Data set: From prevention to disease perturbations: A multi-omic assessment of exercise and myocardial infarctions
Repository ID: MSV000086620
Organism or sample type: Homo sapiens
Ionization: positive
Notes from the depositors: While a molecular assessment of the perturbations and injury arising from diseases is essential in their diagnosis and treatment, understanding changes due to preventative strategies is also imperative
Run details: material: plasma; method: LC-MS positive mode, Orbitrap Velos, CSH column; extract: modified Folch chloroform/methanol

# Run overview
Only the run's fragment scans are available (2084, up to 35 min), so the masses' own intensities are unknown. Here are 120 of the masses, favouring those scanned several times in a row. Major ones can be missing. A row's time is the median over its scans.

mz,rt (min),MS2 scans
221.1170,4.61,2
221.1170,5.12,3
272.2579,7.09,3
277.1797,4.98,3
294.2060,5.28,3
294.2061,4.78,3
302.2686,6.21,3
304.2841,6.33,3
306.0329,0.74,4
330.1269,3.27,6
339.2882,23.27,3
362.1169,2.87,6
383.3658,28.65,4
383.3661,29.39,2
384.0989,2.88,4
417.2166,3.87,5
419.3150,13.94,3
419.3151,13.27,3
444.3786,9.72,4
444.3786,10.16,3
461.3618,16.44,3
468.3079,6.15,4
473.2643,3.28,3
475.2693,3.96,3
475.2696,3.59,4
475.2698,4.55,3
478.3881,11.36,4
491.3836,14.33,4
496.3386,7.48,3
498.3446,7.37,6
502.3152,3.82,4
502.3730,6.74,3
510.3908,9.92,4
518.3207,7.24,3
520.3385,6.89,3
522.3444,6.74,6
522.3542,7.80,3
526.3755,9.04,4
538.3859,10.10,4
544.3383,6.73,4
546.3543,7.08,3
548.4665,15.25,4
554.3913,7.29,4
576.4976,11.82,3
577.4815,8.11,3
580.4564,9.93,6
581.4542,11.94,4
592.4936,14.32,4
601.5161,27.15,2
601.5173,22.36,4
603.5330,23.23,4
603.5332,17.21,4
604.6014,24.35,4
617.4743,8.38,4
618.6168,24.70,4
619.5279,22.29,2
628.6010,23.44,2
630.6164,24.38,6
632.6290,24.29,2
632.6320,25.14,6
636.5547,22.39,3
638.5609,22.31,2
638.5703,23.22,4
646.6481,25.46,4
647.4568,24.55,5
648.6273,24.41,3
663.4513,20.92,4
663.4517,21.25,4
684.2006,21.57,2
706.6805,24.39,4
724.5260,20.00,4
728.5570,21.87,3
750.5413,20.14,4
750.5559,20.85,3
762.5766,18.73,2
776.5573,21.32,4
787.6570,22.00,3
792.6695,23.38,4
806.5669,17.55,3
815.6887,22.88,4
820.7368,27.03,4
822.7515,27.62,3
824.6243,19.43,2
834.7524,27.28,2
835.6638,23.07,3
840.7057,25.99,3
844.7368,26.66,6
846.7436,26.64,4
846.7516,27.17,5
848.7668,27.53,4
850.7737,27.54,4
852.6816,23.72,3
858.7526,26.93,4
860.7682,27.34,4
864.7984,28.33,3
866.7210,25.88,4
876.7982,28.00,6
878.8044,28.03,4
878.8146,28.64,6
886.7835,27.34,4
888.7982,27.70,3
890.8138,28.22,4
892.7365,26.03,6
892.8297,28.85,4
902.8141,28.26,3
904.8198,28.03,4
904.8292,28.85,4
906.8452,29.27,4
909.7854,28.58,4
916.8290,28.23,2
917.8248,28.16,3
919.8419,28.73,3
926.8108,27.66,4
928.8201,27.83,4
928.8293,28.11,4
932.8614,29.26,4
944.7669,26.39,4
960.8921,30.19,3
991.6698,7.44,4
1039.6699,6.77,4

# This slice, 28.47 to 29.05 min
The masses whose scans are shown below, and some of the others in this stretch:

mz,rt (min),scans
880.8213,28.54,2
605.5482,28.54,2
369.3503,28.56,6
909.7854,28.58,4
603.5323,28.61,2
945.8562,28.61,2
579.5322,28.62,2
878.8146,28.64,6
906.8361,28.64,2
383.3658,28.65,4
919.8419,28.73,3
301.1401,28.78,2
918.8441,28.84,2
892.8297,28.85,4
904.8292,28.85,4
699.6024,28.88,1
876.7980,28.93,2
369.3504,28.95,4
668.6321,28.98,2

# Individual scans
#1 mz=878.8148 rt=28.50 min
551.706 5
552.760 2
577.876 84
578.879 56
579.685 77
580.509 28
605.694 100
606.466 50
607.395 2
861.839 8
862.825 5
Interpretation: Tentative composition C55H108NO6+.

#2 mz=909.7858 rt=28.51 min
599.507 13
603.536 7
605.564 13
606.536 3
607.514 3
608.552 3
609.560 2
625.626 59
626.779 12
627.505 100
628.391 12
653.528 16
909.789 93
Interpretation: The ion is C57H106NaO6+. A better scan would help confirm this.

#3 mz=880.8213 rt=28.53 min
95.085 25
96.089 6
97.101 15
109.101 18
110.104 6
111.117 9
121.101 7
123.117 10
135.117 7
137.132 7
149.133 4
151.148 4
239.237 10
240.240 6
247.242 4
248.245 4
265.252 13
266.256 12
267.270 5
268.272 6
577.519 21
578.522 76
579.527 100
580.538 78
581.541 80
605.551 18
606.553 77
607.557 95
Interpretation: The ion is C55H108NO6+. What was isolated is the M+2 isotope of that ion.

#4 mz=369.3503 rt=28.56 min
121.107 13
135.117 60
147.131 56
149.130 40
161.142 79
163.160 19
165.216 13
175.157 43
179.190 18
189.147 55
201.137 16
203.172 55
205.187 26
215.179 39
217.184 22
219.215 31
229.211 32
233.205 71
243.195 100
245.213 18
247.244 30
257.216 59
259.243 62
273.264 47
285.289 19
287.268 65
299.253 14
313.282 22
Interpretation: Tentative composition C27H45+. A better scan would help confirm this. Much of the strong signal is not assigned to this ion.

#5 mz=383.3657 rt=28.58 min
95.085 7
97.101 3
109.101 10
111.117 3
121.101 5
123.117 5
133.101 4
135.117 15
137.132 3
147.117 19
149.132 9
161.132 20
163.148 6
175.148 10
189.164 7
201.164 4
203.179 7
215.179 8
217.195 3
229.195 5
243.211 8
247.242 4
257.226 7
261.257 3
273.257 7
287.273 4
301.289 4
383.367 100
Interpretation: The ion is C28H47+. Class: Steroids and steroid derivatives.
Peak assignments:
m/z 95.085 C7H11+
m/z 97.101 C7H13+
m/z 109.101 C8H13+
m/z 111.117 C8H15+
m/z 121.101 C9H13+
m/z 123.117 C9H15+
m/z 133.101 C10H13+
m/z 135.117 C10H15+
m/z 137.132 C10H17+
m/z 147.117 C11H15+
m/z 149.132 C11H17+
m/z 161.132 C12H17+
m/z 163.148 C12H19+
m/z 175.148 C13H19+
m/z 189.164 C14H21+ loss of C14H26
m/z 201.164 C15H21+ loss of C13H26
m/z 203.179 C15H23+ loss of C13H24
m/z 215.179 C16H23+ loss of C12H24
m/z 217.195 C16H25+ loss of C12H22
m/z 229.195 C17H25+ loss of C11H22
m/z 243.211 C18H27+ loss of C10H20
m/z 247.242 C18H31+ loss of C10H16
m/z 257.226 C19H29+ loss of C9H18
m/z 261.257 C19H33+ loss of C9H14
m/z 273.257 C20H33+ loss of C8H14
m/z 287.273 C21H35+ loss of C7H12
m/z 301.289 C22H37+ loss of C6H10
m/z 383.367 C28H47+ (precursor)

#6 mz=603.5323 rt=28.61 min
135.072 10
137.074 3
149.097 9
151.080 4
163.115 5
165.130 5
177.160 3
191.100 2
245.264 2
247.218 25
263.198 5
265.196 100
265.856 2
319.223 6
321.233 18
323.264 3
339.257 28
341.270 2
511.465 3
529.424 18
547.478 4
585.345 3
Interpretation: The ion is C39H71O4+. A better scan would help confirm this.

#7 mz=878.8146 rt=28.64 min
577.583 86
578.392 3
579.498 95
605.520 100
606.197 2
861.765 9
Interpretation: The ion is C55H108NO6+. A better scan would help confirm this.

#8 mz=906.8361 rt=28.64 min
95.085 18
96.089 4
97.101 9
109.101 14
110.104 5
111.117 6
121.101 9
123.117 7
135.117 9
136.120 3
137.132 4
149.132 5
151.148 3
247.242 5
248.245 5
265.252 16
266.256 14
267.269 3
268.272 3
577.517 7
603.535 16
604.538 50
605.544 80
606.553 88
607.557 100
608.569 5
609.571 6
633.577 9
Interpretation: Tentative composition C57H110NO6+. What was isolated is the M+2 isotope of that ion.

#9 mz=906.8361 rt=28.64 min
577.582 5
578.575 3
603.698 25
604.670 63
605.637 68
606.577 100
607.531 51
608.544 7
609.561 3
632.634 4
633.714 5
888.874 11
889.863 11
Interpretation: Tentative composition C57H110NO6+. What was isolated is the M+2 isotope of that ion.

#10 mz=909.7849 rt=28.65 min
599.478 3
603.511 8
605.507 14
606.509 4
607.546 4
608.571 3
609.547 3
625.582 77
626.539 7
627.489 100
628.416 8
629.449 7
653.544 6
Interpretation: The ion is C57H106NaO6+. A better scan would help confirm this.

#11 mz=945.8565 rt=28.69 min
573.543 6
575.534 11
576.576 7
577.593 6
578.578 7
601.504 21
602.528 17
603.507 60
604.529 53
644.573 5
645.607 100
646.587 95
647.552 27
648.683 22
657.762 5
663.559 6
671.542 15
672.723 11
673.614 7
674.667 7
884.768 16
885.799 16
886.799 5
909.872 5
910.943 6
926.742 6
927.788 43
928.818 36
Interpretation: Tentative composition C59H113N2O6+. Another ion of the same compound would help confirm this.
Peak assignments:
m/z 573.543 C35H73O5+
m/z 575.534 C33H71N2O5+
m/z 577.593 C39H77O2+
m/z 601.504 C38H67NO4+•
m/z 602.528 C39H70O4+•
m/z 603.507 C37H67N2O4+
m/z 604.529 C38H70NO4+
m/z 645.607 C42H79NO3+•
m/z 673.614 C44H81O4+
m/z 885.799 C56H105N2O5+ loss of C3H8O

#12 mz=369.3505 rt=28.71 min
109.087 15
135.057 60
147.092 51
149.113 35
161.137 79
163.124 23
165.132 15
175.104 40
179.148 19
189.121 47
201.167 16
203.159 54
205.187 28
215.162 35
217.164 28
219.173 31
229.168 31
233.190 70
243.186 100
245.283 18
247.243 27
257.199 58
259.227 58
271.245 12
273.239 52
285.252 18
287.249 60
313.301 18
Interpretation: The ion is C27H45+. A better scan would help confirm this. Much of the strong signal is not assigned to this ion.

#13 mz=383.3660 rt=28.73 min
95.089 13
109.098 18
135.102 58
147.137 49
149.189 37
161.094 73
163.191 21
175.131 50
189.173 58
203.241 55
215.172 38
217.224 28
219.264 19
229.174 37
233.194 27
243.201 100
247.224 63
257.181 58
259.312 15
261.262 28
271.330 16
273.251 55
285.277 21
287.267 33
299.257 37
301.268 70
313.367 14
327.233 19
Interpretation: The ion is C28H47+. A better scan would help confirm this. Much of the strong signal is not assigned to this ion.

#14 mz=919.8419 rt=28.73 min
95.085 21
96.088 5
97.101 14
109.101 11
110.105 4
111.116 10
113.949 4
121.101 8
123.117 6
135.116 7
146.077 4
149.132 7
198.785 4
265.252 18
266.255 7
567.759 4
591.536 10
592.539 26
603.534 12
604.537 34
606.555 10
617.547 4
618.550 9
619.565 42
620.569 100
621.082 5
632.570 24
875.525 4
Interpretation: The ion is C57H111N2O6+. Another ion of the same compound would help confirm this.
Peak assignments:
m/z 95.085 C7H11+
m/z 97.101 C7H13+
m/z 109.101 C8H13+
m/z 111.116 C8H15+
m/z 121.101 C9H13+
m/z 123.117 C9H15+
m/z 135.116 C10H15+
m/z 149.132 C11H17+
m/z 265.252 C18H33O+
m/z 591.536 C38H71O4+
m/z 603.534 C39H71O4+
m/z 619.565 C40H75O4+

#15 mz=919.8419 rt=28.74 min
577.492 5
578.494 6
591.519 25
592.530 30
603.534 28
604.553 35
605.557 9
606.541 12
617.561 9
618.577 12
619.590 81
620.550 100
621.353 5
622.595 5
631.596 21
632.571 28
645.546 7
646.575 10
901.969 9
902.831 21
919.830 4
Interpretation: Tentative composition C57H111N2O6+. Another ion of the same compound would help confirm this.
Peak assignments:
m/z 577.492 C35H65N2O4+
m/z 591.519 C37H69NO4+•
m/z 592.530 C37H70NO4+
m/z 603.534 C39H71O4+
m/z 604.553 C38H72N2O3+•
m/z 617.561 C39H73N2O3+
m/z 620.550 C38H72N2O4+•
m/z 631.596 C37H79N2O5+
m/z 646.575 C41H76NO4+

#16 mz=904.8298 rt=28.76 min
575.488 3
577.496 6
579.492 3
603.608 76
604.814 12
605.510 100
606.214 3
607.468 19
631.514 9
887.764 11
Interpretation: Tentative composition C57H110NO6+. A better scan would help confirm this.

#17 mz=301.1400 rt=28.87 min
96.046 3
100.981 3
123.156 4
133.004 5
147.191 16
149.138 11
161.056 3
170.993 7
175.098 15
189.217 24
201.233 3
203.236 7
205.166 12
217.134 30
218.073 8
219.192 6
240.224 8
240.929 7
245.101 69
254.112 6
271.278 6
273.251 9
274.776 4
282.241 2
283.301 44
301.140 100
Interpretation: Tentative composition C16H22NaO4+. A better scan would help confirm this. Much of the strong signal is not assigned to this ion.

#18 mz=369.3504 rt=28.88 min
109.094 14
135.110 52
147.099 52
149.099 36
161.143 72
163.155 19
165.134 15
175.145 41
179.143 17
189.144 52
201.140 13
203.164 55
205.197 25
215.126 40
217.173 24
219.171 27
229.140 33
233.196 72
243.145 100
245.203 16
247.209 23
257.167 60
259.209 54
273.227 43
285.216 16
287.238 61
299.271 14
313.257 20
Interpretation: Tentative composition C27H45+. A better scan would help confirm this. Much of the strong signal is not assigned to this ion.

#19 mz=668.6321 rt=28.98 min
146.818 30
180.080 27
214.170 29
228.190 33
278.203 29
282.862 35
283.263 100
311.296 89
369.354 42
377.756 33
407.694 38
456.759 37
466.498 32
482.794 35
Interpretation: The ion is C45H82NO2+.

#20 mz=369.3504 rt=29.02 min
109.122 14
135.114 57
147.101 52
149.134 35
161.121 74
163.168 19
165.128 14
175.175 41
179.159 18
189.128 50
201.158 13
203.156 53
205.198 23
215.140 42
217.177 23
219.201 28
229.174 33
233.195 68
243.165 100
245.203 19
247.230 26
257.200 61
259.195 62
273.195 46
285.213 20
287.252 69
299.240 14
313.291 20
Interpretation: Tentative composition C27H45+. A better scan would help confirm this. Much of the strong signal is not assigned to this ion.

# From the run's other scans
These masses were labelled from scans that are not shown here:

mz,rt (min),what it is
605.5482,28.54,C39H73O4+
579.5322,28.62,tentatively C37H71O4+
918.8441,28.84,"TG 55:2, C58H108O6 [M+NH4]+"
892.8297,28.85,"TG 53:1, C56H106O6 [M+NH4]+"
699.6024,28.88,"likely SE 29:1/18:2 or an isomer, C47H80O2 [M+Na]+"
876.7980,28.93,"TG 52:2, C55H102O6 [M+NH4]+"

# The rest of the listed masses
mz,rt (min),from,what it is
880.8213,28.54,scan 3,perhaps an isotope peak of C55H108NO6+
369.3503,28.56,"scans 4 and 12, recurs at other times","tentatively C27H45+ (the spectrum may be mixed) (perhaps background, or a peak's tail)"
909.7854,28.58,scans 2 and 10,probably C57H106NaO6+
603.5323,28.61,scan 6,probably C39H71O4+
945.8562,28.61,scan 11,tentatively C59H113N2O6+
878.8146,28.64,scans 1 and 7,tentatively C55H108NO6+
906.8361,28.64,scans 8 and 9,perhaps an isotope peak of C57H110NO6+
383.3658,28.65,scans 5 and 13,C28H47+
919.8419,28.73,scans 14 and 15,probably C57H111N2O6+
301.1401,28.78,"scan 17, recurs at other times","tentatively C16H22NaO4+ (the spectrum may be mixed) (perhaps background, or a peak's tail)"
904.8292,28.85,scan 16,tentatively C57H110NO6+
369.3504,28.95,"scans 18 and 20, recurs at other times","tentatively C27H45+ (the spectrum may be mixed) (perhaps background, or a peak's tail)"
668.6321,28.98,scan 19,probably C45H82NO2+